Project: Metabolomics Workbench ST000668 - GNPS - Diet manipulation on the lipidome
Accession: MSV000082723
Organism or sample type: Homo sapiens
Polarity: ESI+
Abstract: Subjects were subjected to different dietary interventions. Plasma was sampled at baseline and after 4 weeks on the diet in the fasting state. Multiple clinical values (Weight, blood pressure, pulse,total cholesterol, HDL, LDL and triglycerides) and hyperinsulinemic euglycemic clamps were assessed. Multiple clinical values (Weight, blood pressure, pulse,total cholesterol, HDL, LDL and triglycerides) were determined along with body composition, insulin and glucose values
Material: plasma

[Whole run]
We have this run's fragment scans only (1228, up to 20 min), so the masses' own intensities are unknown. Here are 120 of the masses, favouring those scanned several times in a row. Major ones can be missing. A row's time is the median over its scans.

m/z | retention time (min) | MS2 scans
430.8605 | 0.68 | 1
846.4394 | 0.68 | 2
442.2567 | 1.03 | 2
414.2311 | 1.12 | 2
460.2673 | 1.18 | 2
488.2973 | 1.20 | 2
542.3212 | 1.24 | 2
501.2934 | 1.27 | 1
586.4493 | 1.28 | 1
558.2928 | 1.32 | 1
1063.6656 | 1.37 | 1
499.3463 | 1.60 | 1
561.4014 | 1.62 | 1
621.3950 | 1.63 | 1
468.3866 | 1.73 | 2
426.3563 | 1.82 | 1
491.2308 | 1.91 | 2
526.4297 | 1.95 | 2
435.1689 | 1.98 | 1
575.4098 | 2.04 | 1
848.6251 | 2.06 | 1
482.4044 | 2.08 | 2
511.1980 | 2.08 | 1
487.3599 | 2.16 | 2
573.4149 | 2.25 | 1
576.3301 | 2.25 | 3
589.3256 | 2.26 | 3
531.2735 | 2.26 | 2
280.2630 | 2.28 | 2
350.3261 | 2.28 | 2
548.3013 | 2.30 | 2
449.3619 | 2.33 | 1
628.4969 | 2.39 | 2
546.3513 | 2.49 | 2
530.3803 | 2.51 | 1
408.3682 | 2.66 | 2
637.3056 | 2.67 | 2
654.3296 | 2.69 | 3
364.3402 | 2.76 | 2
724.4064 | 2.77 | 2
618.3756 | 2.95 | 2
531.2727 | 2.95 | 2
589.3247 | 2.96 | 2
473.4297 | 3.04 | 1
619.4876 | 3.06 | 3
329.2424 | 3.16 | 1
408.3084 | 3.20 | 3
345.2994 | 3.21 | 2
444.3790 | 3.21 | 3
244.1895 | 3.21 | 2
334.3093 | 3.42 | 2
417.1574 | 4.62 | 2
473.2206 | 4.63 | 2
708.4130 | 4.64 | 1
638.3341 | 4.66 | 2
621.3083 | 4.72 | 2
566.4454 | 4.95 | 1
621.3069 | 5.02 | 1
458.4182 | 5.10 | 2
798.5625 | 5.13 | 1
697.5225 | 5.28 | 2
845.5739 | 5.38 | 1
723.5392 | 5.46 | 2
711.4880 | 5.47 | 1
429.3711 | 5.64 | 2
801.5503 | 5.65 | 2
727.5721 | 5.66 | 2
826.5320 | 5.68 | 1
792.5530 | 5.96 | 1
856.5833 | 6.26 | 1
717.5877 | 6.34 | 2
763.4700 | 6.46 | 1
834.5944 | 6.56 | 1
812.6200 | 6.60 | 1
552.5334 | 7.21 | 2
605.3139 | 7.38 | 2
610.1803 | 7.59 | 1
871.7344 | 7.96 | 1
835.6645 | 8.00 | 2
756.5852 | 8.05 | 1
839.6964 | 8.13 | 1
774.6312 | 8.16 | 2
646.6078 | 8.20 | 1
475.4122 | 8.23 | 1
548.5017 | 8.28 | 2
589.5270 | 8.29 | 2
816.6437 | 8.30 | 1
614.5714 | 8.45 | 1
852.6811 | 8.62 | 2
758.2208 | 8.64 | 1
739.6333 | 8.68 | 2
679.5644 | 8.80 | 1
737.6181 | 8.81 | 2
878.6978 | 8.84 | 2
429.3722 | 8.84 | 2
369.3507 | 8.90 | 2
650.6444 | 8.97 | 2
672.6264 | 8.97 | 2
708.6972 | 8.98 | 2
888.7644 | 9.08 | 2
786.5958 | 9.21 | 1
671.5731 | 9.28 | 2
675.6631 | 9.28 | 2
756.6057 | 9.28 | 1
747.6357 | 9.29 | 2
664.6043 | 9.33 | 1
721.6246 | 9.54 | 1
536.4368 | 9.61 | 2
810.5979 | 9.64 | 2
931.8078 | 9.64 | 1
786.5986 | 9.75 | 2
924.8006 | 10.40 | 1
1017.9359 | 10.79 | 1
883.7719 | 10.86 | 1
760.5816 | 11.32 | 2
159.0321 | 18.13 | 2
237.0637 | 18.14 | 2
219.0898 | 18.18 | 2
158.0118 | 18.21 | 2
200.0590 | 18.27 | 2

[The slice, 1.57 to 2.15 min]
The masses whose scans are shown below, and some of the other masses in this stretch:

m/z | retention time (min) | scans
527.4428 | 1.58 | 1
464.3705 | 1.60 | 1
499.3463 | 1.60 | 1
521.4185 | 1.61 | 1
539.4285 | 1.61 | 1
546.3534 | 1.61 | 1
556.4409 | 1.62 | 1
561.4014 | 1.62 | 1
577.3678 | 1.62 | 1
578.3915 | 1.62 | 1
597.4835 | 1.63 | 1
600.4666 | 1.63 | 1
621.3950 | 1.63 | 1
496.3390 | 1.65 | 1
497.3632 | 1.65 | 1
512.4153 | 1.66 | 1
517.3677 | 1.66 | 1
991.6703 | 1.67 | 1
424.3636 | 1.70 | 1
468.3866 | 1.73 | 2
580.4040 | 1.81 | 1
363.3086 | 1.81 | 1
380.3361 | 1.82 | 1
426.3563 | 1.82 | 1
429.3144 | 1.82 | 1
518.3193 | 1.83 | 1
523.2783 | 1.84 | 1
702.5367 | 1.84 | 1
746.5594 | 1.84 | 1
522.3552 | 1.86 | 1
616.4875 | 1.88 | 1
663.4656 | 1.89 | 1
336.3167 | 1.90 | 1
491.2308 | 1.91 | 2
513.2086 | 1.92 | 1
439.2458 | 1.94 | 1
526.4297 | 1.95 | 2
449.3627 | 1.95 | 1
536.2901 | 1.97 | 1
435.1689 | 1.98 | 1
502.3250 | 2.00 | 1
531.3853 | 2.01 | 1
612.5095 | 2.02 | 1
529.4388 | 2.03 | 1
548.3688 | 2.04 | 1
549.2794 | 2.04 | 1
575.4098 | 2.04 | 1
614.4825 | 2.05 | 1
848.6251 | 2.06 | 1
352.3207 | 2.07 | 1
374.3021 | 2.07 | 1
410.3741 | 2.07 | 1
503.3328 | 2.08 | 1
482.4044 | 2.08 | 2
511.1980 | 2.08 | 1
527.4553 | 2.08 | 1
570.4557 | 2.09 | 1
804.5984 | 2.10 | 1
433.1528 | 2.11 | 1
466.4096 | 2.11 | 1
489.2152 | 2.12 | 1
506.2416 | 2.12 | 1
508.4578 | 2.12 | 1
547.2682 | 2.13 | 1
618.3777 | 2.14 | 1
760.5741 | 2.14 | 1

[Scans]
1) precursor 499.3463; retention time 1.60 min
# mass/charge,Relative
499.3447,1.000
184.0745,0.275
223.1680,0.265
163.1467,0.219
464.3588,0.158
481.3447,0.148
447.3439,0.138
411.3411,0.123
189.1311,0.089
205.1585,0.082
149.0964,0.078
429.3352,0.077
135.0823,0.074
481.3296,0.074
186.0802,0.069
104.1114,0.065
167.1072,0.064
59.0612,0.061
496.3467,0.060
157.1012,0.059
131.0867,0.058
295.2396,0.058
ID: By mass alone: 167.1072 C10H15O2+, 157.1012 C12H13+, 149.0964 C10H13O+, 59.0612 C2H7N2+. No confident formula. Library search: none.

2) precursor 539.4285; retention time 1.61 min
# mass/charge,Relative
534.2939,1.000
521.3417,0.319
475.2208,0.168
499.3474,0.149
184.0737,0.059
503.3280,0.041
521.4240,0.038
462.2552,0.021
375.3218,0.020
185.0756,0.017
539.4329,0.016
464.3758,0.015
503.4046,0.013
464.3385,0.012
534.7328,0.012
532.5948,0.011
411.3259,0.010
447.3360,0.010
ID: Best ion formula, uncertain: C32H59O6+. This scan alone may not settle the call. Much of the strong signal is not assigned to this ion.

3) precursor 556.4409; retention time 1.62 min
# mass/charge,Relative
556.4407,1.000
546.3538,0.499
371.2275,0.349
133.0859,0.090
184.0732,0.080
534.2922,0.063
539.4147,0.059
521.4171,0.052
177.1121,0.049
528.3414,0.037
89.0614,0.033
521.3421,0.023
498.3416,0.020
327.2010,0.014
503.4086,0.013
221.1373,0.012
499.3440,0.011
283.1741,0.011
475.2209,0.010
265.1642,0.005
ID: The ion is C28H62NO9+.

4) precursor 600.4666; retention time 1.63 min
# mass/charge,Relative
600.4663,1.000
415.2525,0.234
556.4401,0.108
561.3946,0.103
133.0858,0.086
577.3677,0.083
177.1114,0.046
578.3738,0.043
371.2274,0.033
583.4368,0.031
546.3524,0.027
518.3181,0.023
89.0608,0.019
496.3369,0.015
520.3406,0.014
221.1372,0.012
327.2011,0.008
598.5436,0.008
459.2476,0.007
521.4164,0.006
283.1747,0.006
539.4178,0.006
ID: Likely formula C30H62O10 ([M+NH4]+, ion C30H66NO10+). (p = 0.91). Class: Organooxygen compounds. This scan alone may not settle the call.
Ranked candidates for C30H62O10 [M+NH4]+:
Polidocanol, CCCCCCCCCCCCOCCOCCOCCOCCOCCOCCOCCOCCOCCO 21%
CCCCCCCCCCC(C)OCCOCCOCCOCCOCCOCCOCCOCCOCCO (in silico) 3%
something else 76%
Assigned peaks:
600.4663: C30H66NO10+ (precursor)
583.4368: C30H63O10+ (NH3 lost)
415.2525: C18H39O10+
371.2274: C16H35O9+
221.1372: C10H21O5+
177.1114: C8H17O4+
133.0858: C6H13O3+

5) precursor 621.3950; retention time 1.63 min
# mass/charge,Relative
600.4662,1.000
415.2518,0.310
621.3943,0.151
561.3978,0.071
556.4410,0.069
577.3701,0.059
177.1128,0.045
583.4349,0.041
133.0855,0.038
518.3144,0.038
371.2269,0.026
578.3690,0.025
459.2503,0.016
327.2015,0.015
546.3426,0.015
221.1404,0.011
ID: Elutes with scan 4, and the two masses fit one molecule, C30H62O10, as [M+NH4]+ there and [M+K]+ here. That would make the ion C30H62KO10+.

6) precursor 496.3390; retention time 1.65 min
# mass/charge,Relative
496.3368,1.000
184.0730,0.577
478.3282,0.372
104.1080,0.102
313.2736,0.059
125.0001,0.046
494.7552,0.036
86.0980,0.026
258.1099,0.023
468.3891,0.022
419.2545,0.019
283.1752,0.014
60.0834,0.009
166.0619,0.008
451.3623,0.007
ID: LPC 16:0, C24H50NO7P, [M+H]+; lysophosphatidylcholine by its class-specific fragments.
Assigned peaks:
496.3368: C24H51NO7P+ (precursor)
478.3282: C24H49NO6P+ (H2O lost)
313.2736: C19H37O3+
258.1099: C8H21NO6P+
184.0730: C5H15NO4P+
125.0001: C2H6O4P+

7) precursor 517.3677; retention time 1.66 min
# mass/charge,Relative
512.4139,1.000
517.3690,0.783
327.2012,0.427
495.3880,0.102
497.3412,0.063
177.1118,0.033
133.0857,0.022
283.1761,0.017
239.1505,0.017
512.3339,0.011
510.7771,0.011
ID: The ion is C26H54NaO8+. Another ion of the same compound would help confirm this.

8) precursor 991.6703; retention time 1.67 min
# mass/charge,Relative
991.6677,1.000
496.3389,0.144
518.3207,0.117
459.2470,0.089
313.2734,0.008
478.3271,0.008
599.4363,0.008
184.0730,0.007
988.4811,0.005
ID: Elutes with scan 6, and together they fit one molecule, C24H50NO7P, as [M+H]+ there and [2M+H]+ here. Likely the lipid LPC 16:0 (C24H50NO7P, [2M+H]+). Another ion of the same compound would help confirm this. (p = 0.71).
Assigned peaks:
991.6677: C48H101N2O14P2+ (precursor)
518.3207: C26H49NO7P+
478.3271: C24H49NO6P+
313.2734: C19H37O3+
184.0730: C5H15NO4P+

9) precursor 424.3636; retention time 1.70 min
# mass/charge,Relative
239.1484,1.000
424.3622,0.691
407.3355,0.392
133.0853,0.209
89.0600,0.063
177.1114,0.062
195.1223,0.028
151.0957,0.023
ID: Likely Laureth-5, CCCCCCCCCCCCOCCOCCOCCOCCOCCO or a close isomer (C22H46O6, [M+NH4]+). (p = 0.78). Class: Organooxygen compounds.
Assigned peaks:
424.3622: C22H50NO6+ (precursor)
407.3355: C22H47O6+ (NH3 lost)
239.1484: C10H23O6+

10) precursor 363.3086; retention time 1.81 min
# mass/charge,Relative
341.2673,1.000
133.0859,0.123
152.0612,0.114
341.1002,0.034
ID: The ion is C20H43O5+. This scan alone may not settle the call. Much of the strong signal is not assigned to this ion.

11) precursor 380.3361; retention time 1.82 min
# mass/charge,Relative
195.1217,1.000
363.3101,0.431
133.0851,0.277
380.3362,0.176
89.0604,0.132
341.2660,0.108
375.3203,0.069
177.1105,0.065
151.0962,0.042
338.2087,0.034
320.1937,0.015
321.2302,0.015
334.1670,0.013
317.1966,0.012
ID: Likely 3,6,9,12-Tetraoxatetracosan-1-ol, CCCCCCCCCCCCOCCOCCOCCOCCO or a close isomer (C20H42O5, [M+NH4]+). (p = 0.78). Class: Organooxygen compounds.
Assigned peaks:
380.3362: C20H46NO5+ (precursor)
363.3101: C20H43O5+ (NH3 lost)
195.1217: C8H19O5+
151.0962: C6H15O4+

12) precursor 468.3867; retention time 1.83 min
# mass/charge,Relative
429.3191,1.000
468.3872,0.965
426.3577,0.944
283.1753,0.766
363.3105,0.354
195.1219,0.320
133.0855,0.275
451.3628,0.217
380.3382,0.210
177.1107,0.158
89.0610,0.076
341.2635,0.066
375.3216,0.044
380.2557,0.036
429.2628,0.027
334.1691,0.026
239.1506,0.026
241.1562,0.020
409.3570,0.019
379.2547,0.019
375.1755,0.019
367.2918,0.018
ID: Likely formula C24H50O7 ([M+NH4]+, ion C24H54NO7+).

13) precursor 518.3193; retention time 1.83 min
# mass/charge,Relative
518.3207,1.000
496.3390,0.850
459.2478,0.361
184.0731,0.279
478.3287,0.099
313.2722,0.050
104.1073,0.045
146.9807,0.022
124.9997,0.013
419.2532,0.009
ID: The ion is C24H50NNaO7P+.

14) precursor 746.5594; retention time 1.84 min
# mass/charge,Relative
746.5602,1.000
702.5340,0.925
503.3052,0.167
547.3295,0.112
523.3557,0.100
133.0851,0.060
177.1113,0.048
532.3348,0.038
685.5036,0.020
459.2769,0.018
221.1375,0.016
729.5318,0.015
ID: Tentative formulas, best first: C41H80NO8S+, score 0.13. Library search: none.

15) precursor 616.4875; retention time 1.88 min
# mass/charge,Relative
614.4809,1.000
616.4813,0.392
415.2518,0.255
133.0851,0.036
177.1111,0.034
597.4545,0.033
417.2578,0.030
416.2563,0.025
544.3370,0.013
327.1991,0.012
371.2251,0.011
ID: Likely formula C31H64O10 ([M+NH4]+, ion C31H68NO10+). The selected precursor is its M+2 isotope peak. (p = 0.77)

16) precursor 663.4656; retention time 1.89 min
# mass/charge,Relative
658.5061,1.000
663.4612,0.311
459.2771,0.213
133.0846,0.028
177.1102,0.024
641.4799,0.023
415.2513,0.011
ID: Best ion formula, uncertain: C33H68NaO11+. Another ion of the same compound would help confirm this. Much of the strong signal is not assigned to this ion.

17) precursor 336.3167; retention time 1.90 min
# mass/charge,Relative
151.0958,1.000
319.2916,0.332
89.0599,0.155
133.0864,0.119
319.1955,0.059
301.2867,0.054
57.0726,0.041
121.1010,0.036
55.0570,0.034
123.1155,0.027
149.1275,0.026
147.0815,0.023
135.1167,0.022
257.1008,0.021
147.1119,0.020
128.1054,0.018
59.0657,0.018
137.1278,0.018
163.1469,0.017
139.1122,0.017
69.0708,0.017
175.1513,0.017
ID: By mass alone: 133.0864 C6H13O3+, 89.0599 C4H9O2+. Possible markers: 89.0599 (polyethylene glycol unit). No confident formula. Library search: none.

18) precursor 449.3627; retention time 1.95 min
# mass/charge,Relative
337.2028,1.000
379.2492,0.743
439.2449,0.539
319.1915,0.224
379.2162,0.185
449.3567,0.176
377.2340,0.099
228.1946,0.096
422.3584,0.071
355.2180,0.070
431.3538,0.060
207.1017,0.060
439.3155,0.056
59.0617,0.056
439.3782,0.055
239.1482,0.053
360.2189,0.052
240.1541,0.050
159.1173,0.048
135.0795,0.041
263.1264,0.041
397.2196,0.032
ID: Best ion formula, uncertain: C28H49O4+. This scan alone may not settle the call. Much of the strong signal is not assigned to this ion.

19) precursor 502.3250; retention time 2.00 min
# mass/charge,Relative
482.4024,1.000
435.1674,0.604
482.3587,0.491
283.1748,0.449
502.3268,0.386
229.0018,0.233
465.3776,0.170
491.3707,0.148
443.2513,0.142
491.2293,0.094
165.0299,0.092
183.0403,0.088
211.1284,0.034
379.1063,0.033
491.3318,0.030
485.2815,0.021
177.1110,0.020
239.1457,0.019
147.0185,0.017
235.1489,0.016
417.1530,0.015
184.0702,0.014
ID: Best ion formula, uncertain: C24H50NNaO6P+. Another ion of the same compound would help confirm this. Much of the strong signal is not assigned to this ion.

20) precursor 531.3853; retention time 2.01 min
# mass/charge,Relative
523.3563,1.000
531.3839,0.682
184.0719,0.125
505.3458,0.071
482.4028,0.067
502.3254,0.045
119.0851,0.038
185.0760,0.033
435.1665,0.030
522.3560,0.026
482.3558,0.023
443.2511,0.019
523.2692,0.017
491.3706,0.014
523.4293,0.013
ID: The ion is C27H56NaO8+. Another ion of the same compound would help confirm this. Much of the strong signal is not assigned to this ion.

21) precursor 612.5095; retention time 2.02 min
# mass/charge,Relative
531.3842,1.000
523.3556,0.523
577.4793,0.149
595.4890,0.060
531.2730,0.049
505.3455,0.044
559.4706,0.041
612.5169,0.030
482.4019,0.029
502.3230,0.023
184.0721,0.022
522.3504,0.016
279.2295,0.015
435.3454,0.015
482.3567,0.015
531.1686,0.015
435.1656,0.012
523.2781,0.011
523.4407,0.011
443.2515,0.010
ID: Best ion formula, uncertain: C36H68NO6+. The selected precursor is its M+2 isotope peak.

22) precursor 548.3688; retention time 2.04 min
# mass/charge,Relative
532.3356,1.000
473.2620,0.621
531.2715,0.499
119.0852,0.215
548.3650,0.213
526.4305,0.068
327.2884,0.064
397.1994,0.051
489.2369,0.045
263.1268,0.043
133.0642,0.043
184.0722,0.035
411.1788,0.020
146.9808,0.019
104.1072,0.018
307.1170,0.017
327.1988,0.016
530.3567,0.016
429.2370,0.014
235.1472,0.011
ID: Likely the lipid LPC 20:2 (C28H54NO7P, [M+H]+). This scan alone may not settle the call. (p = 0.79).
Assigned peaks:
548.3650: C28H55NO7P+ (precursor)
532.3356: C27H51NO7P+ (CH4 lost)
327.2884: C20H39O3+
263.1268: C15H19O4+
133.0642: C9H9O+
119.0852: C9H11+

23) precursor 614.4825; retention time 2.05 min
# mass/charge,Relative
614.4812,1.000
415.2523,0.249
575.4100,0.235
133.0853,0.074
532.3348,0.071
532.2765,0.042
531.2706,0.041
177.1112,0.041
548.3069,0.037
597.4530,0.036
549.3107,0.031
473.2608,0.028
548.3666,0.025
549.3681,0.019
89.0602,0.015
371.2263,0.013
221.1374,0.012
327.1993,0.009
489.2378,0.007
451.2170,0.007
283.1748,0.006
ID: Likely formula C31H64O10 ([M+NH4]+, ion C31H68NO10+).

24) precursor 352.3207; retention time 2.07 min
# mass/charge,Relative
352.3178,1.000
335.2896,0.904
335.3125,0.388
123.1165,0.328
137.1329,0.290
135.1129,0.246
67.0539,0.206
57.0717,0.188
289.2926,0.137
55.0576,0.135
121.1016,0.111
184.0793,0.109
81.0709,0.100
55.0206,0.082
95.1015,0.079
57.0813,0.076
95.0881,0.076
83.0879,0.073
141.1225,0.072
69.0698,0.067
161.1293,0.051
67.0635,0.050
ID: The ion is C22H42NO2+. This scan alone may not settle the call.

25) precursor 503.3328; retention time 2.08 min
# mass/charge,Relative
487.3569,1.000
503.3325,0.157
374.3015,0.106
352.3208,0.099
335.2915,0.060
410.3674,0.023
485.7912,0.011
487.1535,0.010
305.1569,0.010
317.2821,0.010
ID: Best ion formula, uncertain: C25H52KO7+. Another ion of the same compound would help confirm this. Much of the strong signal is not assigned to this ion.

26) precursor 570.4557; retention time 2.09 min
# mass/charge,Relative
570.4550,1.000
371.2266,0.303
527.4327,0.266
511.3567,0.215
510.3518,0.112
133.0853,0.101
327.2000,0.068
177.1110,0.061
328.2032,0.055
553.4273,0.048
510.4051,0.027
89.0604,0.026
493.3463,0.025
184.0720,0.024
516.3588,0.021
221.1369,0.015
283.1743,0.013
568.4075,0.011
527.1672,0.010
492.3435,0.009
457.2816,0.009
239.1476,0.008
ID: The ion is C29H64NO9+. This scan alone may not settle the call.

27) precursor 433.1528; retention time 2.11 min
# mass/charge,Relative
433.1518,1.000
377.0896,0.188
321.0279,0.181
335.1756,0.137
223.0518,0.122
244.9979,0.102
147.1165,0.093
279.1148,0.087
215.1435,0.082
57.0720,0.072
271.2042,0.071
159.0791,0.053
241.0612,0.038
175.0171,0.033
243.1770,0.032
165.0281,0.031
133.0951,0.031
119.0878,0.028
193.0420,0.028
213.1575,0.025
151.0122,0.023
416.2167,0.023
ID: Neutral losses: C4H8 to 377.0896, H3PO4 to 335.1756. By mass alone: 147.1165 C11H15+. No confident formula. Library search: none.

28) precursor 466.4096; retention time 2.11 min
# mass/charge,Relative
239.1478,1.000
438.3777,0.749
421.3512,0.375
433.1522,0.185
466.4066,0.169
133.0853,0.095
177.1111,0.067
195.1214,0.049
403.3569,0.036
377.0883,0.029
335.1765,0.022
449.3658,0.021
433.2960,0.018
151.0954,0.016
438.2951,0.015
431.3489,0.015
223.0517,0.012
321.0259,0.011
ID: Neutral losses: C2H4 to 438.3777, C2H7N to 421.3512. No confident formula. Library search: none.

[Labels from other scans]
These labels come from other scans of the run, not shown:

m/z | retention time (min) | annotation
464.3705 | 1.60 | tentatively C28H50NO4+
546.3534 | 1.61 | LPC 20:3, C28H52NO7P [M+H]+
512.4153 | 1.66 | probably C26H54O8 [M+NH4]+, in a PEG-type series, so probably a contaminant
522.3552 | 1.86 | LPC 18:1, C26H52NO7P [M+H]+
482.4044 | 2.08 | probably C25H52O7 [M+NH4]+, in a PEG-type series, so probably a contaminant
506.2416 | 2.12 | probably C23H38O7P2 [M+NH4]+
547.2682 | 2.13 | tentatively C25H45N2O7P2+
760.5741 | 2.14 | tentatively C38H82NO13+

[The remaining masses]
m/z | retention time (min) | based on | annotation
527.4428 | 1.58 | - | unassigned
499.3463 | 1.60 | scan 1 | unassigned
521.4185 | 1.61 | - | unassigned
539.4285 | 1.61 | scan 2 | tentatively C32H59O6+ (the spectrum may be mixed)
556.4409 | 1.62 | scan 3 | probably C28H62NO9+, in a PEG-type series, so probably a contaminant
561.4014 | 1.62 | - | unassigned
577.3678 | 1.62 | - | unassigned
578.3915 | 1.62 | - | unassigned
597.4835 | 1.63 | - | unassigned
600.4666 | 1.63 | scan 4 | probably C30H62O10 [M+NH4]+, in a PEG-type series, so probably a contaminant
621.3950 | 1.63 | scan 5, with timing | probably [M+K]+ of the molecule that gives 600.4666 (C30H62O10), in a PEG-type series, so probably a contaminant
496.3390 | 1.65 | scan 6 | LPC 16:0, C24H50NO7P [M+H]+
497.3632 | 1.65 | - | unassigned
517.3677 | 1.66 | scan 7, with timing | probably [M+Na]+ of the molecule that gives 512.4153 (C26H54O8), in a PEG-type series, so probably a contaminant
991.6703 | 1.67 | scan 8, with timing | probably [2M+H]+ of the molecule that gives 496.3390 (LPC 16:0)
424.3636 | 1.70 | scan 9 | likely Laureth-5 or an isomer, C22H46O6 [M+NH4]+, usually a lab contaminant
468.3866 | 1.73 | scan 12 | probably C24H50O7 [M+NH4]+, in a PEG-type series, so probably a contaminant
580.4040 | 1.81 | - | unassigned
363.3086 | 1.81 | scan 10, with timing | probably [M+H]+ of the molecule that gives 380.3361 (likely 3,6,9,12-Tetraoxatetracosan-1-ol or an isomer), usually a lab contaminant
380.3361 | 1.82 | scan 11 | likely 3,6,9,12-Tetraoxatetracosan-1-ol or an isomer, C20H42O5 [M+NH4]+, usually a lab contaminant
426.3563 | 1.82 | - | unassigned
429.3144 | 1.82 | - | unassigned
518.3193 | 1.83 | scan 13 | probably C24H50NNaO7P+
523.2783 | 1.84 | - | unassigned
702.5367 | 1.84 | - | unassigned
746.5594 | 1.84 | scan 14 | unassigned
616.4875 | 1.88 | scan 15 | perhaps an isotope peak of C31H68NO10+
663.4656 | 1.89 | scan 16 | tentatively C33H68NaO11+ (the spectrum may be mixed)
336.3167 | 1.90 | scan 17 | unassigned
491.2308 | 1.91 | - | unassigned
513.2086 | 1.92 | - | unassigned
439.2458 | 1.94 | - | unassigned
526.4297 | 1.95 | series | probably a PEG-type polymer or detergent, one of a series with steps of C2H4O
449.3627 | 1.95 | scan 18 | tentatively C28H49O4+ (the spectrum may be mixed)
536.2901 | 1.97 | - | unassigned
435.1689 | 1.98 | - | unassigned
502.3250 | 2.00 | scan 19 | tentatively C24H50NNaO6P+ (the spectrum may be mixed)
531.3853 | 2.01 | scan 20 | probably C27H56NaO8+ (the spectrum may be mixed)
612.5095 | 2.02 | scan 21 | perhaps an isotope peak of C36H68NO6+
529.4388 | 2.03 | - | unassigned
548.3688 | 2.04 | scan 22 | likely LPC 20:2, C28H54NO7P [M+H]+
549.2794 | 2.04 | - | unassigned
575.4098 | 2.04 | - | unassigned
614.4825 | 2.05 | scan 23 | probably C31H64O10 [M+NH4]+, in a PEG-type series, so probably a contaminant
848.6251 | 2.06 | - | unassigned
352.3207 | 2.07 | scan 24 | probably C22H42NO2+
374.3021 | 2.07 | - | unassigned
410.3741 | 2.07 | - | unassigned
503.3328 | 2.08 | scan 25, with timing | probably [M+K]+ of the molecule that gives 482.4044 (C25H52O7), in a PEG-type series, so probably a contaminant
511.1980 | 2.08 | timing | probably [M+Na]+ of the molecule that gives 506.2416 (C23H38O7P2)
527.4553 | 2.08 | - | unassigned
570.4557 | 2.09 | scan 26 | probably C29H64NO9+, in a PEG-type series, so probably a contaminant
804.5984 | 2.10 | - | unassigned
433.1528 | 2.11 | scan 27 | unassigned
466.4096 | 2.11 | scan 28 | unassigned
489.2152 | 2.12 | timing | probably [M+H]+ of the molecule that gives 506.2416 (C23H38O7P2)
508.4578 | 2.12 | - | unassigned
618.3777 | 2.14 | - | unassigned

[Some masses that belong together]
- At 1.63 min, 2 masses probably come from one molecule, C30H62O10, in a PEG-type series, so probably a contaminant: 600.4666 [M+NH4]+ and 621.3950 [M+K]+.
- At 1.65 min, 2 masses probably come from one molecule, LPC 16:0 (C24H50NO7P): 496.3390 [M+H]+ and 991.6703 [2M+H]+.
- At 1.66 min, 2 masses probably come from one molecule, C26H54O8, in a PEG-type series, so probably a contaminant: 512.4153 [M+NH4]+ and 517.3677 [M+Na]+.
- At 1.82 min, 2 masses probably come from one molecule, likely 3,6,9,12-Tetraoxatetracosan-1-ol or an isomer (C20H42O5), usually a lab contaminant: 380.3361 [M+NH4]+ and 363.3086 [M+H]+.
- At 2.08 min, 2 masses probably come from one molecule, C25H52O7, in a PEG-type series, so probably a contaminant: 482.4044 [M+NH4]+ and 503.3328 [M+K]+.
- At 2.12 min, 3 masses probably come from one molecule, C23H38O7P2: 506.2416 [M+NH4]+, 489.2152 [M+H]+ and 511.1980 [M+Na]+.